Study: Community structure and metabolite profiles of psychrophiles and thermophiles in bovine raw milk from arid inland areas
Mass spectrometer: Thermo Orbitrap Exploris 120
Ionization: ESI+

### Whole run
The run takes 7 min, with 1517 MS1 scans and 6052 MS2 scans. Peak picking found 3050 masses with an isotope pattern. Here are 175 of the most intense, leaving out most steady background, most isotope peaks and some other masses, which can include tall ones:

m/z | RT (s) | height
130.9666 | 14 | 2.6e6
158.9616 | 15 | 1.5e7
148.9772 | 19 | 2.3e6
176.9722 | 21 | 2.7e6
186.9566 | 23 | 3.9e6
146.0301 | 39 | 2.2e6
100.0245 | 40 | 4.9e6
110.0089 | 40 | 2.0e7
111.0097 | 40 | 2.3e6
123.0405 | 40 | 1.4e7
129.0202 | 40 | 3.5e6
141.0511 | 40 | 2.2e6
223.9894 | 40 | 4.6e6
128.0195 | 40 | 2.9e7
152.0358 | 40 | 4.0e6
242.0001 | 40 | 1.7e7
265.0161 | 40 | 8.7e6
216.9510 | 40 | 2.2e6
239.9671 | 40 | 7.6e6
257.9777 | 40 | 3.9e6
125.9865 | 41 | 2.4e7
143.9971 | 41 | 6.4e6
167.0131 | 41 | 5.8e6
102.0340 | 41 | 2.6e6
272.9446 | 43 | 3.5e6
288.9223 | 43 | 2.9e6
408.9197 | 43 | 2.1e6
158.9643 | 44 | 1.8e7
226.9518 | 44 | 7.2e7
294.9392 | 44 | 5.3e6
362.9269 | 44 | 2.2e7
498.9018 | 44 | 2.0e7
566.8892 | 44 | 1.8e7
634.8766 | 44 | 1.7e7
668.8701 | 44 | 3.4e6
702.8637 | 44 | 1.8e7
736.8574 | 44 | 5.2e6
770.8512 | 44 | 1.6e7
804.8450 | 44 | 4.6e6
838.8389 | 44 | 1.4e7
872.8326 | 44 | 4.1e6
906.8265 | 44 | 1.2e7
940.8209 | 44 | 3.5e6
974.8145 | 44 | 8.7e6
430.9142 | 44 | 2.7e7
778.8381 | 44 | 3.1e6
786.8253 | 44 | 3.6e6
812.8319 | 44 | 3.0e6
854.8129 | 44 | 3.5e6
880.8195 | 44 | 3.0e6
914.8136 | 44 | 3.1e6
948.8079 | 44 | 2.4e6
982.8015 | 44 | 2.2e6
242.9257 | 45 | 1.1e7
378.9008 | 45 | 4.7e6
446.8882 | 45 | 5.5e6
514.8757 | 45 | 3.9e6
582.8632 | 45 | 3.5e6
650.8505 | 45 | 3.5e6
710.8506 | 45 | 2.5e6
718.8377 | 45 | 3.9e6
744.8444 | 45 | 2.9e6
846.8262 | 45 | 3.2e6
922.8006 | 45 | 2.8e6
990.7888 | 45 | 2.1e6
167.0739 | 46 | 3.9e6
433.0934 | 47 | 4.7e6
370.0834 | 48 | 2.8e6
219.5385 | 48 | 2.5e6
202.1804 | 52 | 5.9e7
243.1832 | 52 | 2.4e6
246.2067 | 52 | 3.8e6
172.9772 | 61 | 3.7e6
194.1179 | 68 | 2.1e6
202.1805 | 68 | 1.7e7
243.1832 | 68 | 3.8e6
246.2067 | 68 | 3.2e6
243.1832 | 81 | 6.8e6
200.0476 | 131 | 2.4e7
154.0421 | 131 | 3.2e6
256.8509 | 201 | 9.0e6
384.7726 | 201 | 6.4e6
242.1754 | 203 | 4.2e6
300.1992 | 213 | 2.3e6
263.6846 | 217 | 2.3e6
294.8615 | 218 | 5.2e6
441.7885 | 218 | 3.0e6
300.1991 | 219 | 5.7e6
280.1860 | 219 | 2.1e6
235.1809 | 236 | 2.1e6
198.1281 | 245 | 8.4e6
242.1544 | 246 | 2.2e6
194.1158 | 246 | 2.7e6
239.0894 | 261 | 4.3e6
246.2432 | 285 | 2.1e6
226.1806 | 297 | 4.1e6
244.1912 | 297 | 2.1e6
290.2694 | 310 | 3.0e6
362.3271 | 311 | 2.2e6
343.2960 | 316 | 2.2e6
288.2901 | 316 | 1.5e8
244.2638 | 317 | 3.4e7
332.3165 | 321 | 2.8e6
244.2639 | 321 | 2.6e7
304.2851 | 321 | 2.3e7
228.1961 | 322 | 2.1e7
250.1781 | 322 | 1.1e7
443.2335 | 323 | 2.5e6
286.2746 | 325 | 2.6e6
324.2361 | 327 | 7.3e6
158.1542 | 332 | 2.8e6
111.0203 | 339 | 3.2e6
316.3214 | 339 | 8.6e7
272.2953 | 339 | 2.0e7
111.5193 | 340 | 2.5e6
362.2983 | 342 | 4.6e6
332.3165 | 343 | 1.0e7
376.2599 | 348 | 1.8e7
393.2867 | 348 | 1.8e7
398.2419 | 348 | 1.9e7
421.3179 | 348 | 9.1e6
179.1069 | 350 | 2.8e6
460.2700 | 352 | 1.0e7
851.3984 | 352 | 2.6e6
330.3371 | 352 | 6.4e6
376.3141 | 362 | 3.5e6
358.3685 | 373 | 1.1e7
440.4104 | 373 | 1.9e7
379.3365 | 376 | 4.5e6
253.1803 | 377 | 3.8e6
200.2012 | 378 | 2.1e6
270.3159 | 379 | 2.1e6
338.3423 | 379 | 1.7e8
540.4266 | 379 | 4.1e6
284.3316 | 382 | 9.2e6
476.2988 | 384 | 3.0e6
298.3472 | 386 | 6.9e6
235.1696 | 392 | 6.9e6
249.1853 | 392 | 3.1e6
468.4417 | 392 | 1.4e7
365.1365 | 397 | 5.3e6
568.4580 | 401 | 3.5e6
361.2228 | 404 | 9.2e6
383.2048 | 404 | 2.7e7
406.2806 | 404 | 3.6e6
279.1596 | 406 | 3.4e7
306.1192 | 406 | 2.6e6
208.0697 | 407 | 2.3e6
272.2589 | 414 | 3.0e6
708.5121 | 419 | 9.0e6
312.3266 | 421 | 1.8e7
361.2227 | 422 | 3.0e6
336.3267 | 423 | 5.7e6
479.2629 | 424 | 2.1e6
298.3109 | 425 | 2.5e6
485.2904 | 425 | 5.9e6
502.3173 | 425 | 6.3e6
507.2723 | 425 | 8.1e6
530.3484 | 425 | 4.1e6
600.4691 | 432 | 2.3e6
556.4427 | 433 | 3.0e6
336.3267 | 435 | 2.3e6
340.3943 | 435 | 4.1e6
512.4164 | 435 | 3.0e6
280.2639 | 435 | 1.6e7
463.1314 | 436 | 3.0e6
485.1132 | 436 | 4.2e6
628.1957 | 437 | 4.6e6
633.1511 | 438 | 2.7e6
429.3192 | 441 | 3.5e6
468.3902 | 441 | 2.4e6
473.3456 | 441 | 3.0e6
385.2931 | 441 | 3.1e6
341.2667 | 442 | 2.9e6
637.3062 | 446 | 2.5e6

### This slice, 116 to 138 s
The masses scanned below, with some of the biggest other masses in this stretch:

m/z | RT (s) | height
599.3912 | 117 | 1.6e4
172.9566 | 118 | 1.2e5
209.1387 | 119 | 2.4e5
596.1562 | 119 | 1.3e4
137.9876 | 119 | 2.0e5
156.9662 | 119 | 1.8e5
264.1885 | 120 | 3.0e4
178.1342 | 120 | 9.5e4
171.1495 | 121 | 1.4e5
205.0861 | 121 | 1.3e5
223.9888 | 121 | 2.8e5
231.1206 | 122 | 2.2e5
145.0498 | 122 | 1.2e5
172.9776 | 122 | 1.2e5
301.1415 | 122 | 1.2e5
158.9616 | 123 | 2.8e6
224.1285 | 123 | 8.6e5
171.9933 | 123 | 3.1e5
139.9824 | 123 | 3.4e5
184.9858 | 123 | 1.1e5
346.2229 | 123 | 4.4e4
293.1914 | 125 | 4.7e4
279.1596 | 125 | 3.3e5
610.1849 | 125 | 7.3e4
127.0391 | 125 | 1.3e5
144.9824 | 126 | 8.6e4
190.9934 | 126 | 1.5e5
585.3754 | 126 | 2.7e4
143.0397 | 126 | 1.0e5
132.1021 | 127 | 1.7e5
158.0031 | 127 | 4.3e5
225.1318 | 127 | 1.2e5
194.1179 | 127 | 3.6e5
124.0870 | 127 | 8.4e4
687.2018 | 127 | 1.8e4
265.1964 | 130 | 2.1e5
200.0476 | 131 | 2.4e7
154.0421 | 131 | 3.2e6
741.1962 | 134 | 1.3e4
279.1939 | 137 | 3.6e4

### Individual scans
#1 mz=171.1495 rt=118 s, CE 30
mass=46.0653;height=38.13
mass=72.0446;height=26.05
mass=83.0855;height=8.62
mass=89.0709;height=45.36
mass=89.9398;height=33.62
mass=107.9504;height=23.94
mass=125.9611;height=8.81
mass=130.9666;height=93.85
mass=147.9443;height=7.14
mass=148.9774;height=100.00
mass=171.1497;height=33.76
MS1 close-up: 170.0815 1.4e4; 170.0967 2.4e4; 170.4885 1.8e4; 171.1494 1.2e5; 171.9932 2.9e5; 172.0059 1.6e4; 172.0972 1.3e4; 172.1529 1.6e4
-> Ion formula probably C9H19N2O+. Some main peaks are unassigned, so the spectrum may be mixed.

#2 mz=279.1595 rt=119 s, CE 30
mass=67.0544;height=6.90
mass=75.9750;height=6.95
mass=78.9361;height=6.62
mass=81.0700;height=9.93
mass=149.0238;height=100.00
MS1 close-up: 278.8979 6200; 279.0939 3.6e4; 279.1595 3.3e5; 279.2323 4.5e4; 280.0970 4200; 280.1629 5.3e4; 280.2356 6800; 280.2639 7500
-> Likely formula C16H22O4 ([M+H]+, ion C16H23O4+). Confidence 0.83. Class: Benzene and substituted derivatives.
Fragment ions: 67.0544: C5H7+; 81.0700: C6H9+ loss of C10H14O4; 149.0238: C8H5O3+ loss of C8H18O

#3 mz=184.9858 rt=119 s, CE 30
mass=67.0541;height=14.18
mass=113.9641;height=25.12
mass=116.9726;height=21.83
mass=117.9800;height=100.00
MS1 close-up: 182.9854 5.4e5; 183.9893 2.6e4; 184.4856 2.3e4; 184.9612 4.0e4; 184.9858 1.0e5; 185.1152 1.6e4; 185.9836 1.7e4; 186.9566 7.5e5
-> Likely inorganic or metal-containing ion. Confidence 0.65.

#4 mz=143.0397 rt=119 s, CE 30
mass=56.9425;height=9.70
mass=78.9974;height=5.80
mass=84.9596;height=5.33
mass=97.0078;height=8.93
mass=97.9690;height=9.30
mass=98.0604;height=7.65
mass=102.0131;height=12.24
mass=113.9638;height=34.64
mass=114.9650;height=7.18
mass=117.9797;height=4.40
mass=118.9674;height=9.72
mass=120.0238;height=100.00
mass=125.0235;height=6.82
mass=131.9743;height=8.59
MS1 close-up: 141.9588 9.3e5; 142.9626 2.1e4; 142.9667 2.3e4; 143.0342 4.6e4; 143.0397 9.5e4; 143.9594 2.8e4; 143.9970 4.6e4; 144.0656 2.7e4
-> Low-mass fragments fit 98.0604 C5H8NO+. The spectrum may be mixed.

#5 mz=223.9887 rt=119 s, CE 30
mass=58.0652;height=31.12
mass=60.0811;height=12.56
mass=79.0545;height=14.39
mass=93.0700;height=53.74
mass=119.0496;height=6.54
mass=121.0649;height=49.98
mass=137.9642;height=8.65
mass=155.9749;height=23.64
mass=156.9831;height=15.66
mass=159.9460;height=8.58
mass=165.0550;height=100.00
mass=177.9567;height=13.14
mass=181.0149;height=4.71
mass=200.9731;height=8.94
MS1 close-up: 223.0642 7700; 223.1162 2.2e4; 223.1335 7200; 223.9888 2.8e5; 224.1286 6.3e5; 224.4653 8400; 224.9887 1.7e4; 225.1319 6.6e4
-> No confident match or formula. The spectrum may be mixed.

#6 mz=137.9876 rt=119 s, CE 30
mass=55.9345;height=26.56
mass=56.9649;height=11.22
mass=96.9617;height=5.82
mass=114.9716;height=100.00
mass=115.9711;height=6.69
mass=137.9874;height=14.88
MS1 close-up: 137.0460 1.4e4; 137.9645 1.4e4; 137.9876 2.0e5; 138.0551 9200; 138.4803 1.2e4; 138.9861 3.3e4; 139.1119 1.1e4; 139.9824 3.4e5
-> Likely inorganic or metal-containing ion. Confidence 0.80.

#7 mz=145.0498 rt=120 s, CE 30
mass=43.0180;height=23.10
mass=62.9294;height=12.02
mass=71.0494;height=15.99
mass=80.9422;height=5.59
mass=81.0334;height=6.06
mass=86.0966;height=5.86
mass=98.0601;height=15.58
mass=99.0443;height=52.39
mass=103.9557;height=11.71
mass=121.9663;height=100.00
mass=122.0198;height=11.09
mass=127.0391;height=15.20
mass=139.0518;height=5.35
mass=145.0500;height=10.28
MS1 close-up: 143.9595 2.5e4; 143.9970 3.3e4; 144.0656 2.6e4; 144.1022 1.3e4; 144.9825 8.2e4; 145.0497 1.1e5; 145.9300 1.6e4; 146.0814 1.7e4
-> Ion formula C6H9O4+; adduct and structure open. Some main peaks are unassigned, so the spectrum may be mixed.

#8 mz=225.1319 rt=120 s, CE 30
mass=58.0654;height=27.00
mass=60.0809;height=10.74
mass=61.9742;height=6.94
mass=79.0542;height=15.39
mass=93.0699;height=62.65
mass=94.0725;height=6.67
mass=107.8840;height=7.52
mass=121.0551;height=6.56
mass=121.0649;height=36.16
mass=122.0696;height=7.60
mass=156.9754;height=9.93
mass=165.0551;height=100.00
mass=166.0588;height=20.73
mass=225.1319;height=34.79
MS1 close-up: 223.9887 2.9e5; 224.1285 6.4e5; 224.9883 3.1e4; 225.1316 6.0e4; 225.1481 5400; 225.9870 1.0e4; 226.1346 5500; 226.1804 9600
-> Ion formula C12H18NO3+; adduct and structure open. What was isolated is the M+1 isotope of that ion. Confidence 0.98.

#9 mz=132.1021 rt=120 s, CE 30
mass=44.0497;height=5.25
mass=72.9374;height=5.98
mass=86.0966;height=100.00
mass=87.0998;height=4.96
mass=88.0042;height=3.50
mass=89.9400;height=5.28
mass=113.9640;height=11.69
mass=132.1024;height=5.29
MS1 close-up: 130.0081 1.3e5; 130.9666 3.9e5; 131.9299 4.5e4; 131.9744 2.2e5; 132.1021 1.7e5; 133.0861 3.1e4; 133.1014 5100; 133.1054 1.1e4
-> Tentatively Leucine, CC(C)CC(N)C(=O)O or a related isomer (C6H13NO2, [M+H]+). Confidence 0.61. Class: Carboxylic acids and derivatives. The spectrum may be mixed.
Fragment ions: 44.0497: C2H6N+ loss of C4H8O2; 86.0966: C5H12N+ loss of CH2O2; 132.1024: C6H14NO2+ (precursor)

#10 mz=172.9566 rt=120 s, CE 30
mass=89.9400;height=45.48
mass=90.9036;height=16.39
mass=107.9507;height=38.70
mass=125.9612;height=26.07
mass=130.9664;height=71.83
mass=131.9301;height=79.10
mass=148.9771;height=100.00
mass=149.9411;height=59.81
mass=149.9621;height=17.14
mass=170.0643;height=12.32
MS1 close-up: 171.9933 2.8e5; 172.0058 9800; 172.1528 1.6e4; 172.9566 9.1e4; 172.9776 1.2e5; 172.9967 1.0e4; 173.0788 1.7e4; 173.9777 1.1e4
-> Likely inorganic or metal-containing ion. Confidence 0.80. The spectrum may be mixed.

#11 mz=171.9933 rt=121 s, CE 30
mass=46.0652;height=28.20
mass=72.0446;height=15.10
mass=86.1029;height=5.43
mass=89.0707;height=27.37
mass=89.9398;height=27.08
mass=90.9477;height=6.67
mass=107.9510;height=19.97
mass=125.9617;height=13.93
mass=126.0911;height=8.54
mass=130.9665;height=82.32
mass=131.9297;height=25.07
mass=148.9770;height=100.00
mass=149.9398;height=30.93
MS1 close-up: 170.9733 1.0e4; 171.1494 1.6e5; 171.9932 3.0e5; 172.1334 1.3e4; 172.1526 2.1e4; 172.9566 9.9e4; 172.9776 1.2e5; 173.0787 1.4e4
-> Likely inorganic or metal-containing ion. Confidence 0.80.

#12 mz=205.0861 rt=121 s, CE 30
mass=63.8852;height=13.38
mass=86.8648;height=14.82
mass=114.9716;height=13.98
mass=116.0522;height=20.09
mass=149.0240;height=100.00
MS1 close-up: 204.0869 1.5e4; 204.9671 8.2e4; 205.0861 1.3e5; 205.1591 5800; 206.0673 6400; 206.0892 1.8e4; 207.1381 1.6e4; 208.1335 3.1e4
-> Ion formula C12H13O3+; adduct and structure open. Confidence 0.95.
Fragment ions: 149.0240: C8H5O3+ loss of C4H8
Structure candidates for C12H14O4 [M+H-H2O]+, most likely first: Monobutyl phthalate, CCCCOC(=O)c1ccccc1C(=O)O (14%); not listed (86%)

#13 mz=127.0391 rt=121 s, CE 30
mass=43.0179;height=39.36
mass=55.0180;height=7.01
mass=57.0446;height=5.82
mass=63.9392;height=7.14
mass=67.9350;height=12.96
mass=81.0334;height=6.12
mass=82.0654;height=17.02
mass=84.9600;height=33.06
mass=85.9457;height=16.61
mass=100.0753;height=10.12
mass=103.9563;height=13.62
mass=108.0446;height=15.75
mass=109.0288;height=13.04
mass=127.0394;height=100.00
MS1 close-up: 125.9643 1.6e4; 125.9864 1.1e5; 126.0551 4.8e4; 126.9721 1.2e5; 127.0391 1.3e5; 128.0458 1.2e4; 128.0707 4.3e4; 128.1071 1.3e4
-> Ion formula C6H7O3+; adduct and structure open. The spectrum may be mixed.

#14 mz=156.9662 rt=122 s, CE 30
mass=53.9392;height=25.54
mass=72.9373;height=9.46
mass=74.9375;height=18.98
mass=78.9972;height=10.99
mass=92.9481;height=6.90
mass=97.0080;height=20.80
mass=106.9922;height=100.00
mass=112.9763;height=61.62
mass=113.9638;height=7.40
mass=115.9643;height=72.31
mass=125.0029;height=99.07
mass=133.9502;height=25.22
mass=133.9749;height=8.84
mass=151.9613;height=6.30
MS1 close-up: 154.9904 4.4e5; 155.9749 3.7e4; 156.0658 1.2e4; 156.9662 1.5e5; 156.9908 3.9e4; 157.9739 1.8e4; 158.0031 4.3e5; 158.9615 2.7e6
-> Likely inorganic or metal-containing ion. Confidence 0.80.

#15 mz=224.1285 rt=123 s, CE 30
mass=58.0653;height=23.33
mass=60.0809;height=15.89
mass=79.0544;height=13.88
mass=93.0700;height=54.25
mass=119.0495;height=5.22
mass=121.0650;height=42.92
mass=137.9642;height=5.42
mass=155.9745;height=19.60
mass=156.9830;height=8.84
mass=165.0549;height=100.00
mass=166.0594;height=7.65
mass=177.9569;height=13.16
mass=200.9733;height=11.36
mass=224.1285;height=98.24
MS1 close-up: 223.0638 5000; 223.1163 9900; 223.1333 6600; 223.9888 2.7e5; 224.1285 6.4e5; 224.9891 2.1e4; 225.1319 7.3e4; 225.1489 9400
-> Ion formula C12H18NO3+; adduct and structure open. Confidence 1.00.
Fragment ions: 58.0653: C3H8N+ loss of C9H10O3; 60.0809: C3H10N+ loss of C9H8O3; 79.0544: C6H7+ loss of C6H11NO3; 93.0700: C7H9+ loss of C5H9NO3; 119.0495: C8H7O+ loss of C4H11NO2; 121.0650: C8H9O+ loss of C4H9NO2; 165.0549: C9H9O3+ loss of C3H9N; 224.1285: C12H18NO3+ (precursor)

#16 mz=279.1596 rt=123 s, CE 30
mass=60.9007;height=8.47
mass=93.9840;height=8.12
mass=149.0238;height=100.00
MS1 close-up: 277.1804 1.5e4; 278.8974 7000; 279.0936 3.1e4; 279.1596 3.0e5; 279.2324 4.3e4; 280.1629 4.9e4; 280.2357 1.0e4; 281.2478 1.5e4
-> Ion formula C16H23O4+; adduct and structure open. Confidence 0.97. Class: Benzene and substituted derivatives.
Fragment ions: 149.0238: C8H5O3+ loss of C8H18O
Structure candidates for C16H22O4 [M+H]+, most likely first: Dibutyl phthalate, CCCCOC(=O)c1ccccc1C(=O)OCCCC (34%); Octyl hydrogen phthalate, CCCCCCCCOC(=O)c1ccccc1C(=O)O (4%); Diisobutyl phthalate, CC(C)COC(=O)c1ccccc1C(=O)OCC(C)C (4%); not listed (58%)

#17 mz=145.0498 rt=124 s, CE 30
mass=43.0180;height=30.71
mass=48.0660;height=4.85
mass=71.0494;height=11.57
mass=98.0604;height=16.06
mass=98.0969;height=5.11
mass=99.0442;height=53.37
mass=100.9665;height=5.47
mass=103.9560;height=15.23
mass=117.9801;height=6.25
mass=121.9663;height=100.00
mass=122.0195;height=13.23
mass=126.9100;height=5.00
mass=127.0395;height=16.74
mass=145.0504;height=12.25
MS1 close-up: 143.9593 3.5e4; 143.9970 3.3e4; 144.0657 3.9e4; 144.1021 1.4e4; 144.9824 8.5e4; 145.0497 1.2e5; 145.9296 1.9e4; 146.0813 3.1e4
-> Ion formula C6H9O4+; adduct and structure open. Some main peaks are unassigned, so the spectrum may be mixed.

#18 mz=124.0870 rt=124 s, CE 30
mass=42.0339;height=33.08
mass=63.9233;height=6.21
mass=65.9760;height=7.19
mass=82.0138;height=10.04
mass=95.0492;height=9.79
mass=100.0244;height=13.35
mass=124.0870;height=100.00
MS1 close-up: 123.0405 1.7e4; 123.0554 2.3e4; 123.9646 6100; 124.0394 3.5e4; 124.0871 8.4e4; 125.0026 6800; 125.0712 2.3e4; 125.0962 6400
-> Ion formula probably C6H10N3+.

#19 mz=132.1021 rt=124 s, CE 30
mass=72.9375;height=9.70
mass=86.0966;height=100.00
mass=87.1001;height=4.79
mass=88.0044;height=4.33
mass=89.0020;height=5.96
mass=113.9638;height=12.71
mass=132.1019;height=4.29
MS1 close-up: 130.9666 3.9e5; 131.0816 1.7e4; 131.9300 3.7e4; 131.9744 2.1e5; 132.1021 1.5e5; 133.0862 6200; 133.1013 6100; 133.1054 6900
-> Tentatively Isoleucine, CCC(C)C(N)C(=O)O or a related isomer (C6H13NO2, [M+H]+). Confidence 0.60. Class: Carboxylic acids and derivatives. The spectrum may be mixed.
Fragment ions: 86.0966: C5H12N+ loss of CH2O2; 132.1019: C6H14NO2+ (precursor)

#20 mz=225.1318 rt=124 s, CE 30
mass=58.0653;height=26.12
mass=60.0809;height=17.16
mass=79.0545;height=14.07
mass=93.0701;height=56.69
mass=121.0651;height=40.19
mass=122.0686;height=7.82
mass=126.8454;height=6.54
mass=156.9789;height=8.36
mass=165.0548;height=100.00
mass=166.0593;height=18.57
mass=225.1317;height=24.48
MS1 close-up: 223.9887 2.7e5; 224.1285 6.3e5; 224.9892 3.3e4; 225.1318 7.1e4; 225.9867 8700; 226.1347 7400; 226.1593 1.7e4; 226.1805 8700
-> Ion formula C12H18NO3+; adduct and structure open. What was isolated is the M+1 isotope of that ion. Confidence 0.98.

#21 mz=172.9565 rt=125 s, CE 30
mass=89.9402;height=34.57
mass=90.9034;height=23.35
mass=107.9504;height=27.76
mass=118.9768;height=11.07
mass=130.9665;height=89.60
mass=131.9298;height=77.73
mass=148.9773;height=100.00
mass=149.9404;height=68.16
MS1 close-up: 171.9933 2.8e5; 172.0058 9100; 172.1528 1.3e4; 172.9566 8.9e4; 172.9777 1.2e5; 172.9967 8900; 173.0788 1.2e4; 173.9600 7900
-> Likely inorganic or metal-containing ion. Confidence 0.80. The spectrum may be mixed.

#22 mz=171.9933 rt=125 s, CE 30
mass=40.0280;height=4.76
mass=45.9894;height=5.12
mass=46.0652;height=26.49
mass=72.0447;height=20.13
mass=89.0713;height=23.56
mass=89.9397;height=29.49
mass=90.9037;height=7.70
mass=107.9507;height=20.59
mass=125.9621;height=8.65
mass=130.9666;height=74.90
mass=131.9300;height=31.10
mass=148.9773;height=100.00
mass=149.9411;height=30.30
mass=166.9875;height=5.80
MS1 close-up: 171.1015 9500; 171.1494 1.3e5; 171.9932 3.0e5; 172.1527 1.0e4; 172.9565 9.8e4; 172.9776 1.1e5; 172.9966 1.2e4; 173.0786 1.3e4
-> Likely inorganic or metal-containing ion. Confidence 0.80.

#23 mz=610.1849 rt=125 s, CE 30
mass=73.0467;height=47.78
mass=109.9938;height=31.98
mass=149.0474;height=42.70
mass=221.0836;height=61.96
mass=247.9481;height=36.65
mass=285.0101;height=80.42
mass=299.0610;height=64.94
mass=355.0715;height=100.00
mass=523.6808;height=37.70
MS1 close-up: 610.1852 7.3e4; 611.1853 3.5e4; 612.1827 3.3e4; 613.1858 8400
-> Likely siloxane background ion. Confidence 0.95.

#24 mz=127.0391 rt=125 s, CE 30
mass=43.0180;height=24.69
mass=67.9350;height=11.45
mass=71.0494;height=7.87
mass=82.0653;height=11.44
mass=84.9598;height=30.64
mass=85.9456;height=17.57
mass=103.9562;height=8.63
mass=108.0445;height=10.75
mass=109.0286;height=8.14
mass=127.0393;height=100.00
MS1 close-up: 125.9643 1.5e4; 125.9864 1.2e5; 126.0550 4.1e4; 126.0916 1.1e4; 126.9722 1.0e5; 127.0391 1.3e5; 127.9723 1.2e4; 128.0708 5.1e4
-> Ion formula C6H7O3+; adduct and structure open. The spectrum may be mixed.

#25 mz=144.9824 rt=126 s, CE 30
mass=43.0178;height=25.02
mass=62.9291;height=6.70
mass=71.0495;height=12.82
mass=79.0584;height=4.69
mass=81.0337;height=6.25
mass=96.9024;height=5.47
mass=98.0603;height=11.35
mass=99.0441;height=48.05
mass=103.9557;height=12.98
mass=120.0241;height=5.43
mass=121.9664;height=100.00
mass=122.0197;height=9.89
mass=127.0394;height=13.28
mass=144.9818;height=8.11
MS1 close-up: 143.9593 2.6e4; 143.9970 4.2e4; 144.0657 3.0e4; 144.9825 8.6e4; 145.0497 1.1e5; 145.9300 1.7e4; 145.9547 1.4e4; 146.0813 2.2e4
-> Likely inorganic or metal-containing ion. A better scan would help confirm this. Confidence 0.78. The spectrum may be mixed.

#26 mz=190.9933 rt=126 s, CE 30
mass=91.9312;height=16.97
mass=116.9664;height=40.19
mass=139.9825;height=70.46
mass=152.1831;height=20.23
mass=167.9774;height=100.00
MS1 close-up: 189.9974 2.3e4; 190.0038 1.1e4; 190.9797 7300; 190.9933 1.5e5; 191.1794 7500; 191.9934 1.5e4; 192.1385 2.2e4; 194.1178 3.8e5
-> Likely inorganic or metal-containing ion. Confidence 0.65.

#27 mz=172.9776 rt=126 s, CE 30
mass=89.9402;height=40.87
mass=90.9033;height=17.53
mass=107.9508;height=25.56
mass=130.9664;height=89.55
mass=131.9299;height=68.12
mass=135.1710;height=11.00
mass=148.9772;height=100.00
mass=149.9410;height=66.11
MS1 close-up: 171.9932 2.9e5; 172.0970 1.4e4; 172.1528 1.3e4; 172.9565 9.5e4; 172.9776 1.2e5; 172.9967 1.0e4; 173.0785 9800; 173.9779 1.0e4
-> Likely inorganic or metal-containing ion. Confidence 0.80. The spectrum may be mixed.

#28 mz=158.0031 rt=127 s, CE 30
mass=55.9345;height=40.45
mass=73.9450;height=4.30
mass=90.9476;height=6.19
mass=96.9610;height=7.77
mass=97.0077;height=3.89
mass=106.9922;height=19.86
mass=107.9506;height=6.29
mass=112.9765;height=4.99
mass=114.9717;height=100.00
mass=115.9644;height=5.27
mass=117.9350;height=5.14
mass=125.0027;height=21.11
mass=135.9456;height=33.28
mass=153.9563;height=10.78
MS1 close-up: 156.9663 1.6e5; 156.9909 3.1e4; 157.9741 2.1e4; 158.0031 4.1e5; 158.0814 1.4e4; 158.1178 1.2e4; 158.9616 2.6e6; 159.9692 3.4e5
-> Likely inorganic or metal-containing ion. Confidence 0.80.

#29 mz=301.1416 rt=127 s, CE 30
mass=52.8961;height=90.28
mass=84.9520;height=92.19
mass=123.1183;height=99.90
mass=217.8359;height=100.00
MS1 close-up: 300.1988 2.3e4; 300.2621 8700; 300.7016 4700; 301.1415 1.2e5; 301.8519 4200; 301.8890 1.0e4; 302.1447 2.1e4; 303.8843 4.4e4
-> Ion formula C16H22NaO4+; adduct and structure open. Another ion of the same compound would help confirm this. Some main peaks are unassigned, so the spectrum may be mixed.

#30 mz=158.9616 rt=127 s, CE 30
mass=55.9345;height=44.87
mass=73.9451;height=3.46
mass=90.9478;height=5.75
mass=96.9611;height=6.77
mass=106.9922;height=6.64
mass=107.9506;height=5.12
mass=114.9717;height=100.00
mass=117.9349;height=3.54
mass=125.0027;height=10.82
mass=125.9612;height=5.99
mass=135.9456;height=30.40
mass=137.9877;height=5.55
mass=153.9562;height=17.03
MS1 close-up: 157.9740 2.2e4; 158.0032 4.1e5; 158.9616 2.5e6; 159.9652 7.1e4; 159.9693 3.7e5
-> Likely salt cluster ion. Confidence 0.80.

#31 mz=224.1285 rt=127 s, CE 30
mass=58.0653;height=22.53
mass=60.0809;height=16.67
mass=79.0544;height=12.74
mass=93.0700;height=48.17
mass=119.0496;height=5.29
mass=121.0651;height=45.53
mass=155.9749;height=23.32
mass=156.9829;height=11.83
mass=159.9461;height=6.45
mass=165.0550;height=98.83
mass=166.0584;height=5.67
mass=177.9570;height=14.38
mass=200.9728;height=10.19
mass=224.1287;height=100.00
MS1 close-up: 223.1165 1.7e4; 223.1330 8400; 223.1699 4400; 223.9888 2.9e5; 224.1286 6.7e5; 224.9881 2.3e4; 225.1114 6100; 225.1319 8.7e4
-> Ion formula C12H18NO3+; adduct and structure open. Confidence 1.00.
Fragment ions: 58.0653: C3H8N+ loss of C9H10O3; 60.0809: C3H10N+ loss of C9H8O3; 79.0544: C6H7+ loss of C6H11NO3; 93.0700: C7H9+ loss of C5H9NO3; 119.0496: C8H7O+ loss of C4H11NO2; 121.0651: C8H9O+ loss of C4H9NO2; 165.0550: C9H9O3+ loss of C3H9N; 224.1287: C12H18NO3+ (precursor)

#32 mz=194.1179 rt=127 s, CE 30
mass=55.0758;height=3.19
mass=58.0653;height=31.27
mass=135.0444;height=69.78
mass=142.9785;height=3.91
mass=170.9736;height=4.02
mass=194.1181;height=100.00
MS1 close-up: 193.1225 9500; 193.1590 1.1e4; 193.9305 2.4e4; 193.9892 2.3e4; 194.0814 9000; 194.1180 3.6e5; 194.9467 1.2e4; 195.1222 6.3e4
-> [M]+ of C11H16NO2; best candidate, uncertain: (4-carboxyphenyl)methyl-trimethylazanium, C[N+](C)(C)Cc1ccc(C(=O)O)cc1. Confidence 0.57.
Fragment ions: 58.0653: C3H8N+ loss of C8H8O2; 135.0444: C8H7O2+ loss of C3H9N; 194.1181: C11H16NO2+ (precursor)
Structure candidates for C11H16NO2 [M]+, most likely first: (4-carboxyphenyl)methyl-trimethylazanium, C[N+](C)(C)Cc1ccc(C(=O)O)cc1 (57%); (3-carboxyphenyl)methyl-trimethylazanium, C[N+](C)(C)Cc1cccc(C(=O)O)c1 (6%); not listed (37%)

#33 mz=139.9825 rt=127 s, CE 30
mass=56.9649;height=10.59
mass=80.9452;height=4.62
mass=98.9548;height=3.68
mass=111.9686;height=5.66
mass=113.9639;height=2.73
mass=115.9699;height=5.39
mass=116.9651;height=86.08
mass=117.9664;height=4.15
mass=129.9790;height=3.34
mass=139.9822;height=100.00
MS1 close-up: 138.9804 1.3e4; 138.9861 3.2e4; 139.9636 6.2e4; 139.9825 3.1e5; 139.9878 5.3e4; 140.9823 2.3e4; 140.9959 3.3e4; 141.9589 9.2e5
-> Likely inorganic or metal-containing ion. A better scan would help confirm this. Confidence 0.78.

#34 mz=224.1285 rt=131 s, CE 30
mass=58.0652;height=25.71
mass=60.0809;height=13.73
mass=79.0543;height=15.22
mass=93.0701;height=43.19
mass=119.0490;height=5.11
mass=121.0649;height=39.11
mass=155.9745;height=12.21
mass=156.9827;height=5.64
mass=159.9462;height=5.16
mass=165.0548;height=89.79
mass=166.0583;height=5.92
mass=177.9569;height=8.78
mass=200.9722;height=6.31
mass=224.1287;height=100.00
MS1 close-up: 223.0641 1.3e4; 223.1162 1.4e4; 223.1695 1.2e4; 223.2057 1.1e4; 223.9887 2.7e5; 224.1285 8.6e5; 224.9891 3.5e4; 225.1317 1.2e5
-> Ion formula C12H18NO3+; adduct and structure open. Confidence 1.00.
Fragment ions: 58.0652: C3H8N+ loss of C9H10O3; 60.0809: C3H10N+ loss of C9H8O3; 79.0543: C6H7+ loss of C6H11NO3; 93.0701: C7H9+ loss of C5H9NO3; 119.0490: C8H7O+ loss of C4H11NO2; 121.0649: C8H9O+ loss of C4H9NO2; 165.0548: C9H9O3+ loss of C3H9N; 224.1287: C12H18NO3+ (precursor)

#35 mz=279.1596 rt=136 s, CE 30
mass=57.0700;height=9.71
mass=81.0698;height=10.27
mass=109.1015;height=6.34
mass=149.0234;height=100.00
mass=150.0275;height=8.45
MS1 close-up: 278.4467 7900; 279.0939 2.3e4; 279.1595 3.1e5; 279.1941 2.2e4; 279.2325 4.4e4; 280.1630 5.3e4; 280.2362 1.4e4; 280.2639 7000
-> Tentatively Dibutyl phthalate, CCCCOC(=O)c1ccccc1C(=O)OCCCC or a related isomer (C16H22O4, [M+H]+). Confidence 0.67. Class: Benzene and substituted derivatives.
Fragment ions: 57.0700: C4H9+; 81.0698: C6H9+ loss of C10H14O4; 109.1015: C8H13+ loss of C8H10O4; 149.0234: C8H5O3+ loss of C8H18O

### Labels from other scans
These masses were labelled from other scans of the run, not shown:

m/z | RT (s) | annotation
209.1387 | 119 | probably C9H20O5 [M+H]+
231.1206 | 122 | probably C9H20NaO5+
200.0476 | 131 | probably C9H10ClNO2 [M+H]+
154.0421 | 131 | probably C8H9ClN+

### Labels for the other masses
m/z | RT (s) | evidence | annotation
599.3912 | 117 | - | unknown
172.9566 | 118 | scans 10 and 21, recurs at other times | probably an inorganic or metal-containing ion (perhaps background, or a peak's tail)
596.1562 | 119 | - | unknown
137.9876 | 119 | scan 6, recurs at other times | probably an inorganic or metal-containing ion (perhaps background, or a peak's tail)
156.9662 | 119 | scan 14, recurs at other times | probably an inorganic or metal-containing ion (perhaps background, or a peak's tail)
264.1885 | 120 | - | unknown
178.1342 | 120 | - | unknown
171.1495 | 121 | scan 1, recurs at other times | tentatively C9H19N2O+ (the spectrum may be mixed) (perhaps background, or a peak's tail)
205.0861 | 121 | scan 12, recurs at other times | C12H13O3+ (perhaps background, or a peak's tail)
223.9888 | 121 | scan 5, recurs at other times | unknown (perhaps background, or a peak's tail)
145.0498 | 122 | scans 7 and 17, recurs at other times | probably C6H9O4+ (the spectrum may be mixed) (perhaps background, or a peak's tail)
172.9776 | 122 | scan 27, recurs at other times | probably an inorganic or metal-containing ion (perhaps background, or a peak's tail)
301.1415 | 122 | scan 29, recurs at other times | probably C16H22NaO4+ (the spectrum may be mixed) (perhaps background, or a peak's tail)
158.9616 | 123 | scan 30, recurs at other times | probably a salt cluster ion (perhaps background, or a peak's tail)
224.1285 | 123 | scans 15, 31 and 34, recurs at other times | C12H18NO3+ (perhaps background, or a peak's tail)
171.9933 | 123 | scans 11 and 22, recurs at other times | probably an inorganic or metal-containing ion (perhaps background, or a peak's tail)
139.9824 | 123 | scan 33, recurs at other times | probably an inorganic or metal-containing ion (perhaps background, or a peak's tail)
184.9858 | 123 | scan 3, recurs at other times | probably an inorganic or metal-containing ion (perhaps background, or a peak's tail)
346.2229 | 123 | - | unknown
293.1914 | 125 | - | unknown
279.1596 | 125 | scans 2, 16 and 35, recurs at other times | tentatively Dibutyl phthalate or an isomer, C16H22O4 [M+H]+, usually a lab contaminant (perhaps background, or a peak's tail)
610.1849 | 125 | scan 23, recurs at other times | probably a siloxane background ion (perhaps background, or a peak's tail)
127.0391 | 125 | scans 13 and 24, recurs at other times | probably C6H7O3+ (the spectrum may be mixed) (perhaps background, or a peak's tail)
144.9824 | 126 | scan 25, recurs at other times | probably an inorganic or metal-containing ion (perhaps background, or a peak's tail)
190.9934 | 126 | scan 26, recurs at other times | probably an inorganic or metal-containing ion (perhaps background, or a peak's tail)
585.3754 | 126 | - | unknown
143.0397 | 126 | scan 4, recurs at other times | unknown (perhaps background, or a peak's tail)
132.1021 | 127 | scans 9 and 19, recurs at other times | tentatively Leucine or an isomer, C6H13NO2 [M+H]+ (the spectrum may be mixed) (perhaps background, or a peak's tail)
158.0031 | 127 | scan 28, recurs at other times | probably an inorganic or metal-containing ion (perhaps background, or a peak's tail)
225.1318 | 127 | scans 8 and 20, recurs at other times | perhaps an isotope peak of C12H18NO3+ (perhaps background, or a peak's tail)
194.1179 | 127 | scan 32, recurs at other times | tentatively (4-carboxyphenyl)methyl-trimethylazanium, C11H16NO2 [M]+, usually a lab contaminant (perhaps background, or a peak's tail)
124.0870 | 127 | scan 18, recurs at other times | tentatively C6H10N3+ (perhaps background, or a peak's tail)
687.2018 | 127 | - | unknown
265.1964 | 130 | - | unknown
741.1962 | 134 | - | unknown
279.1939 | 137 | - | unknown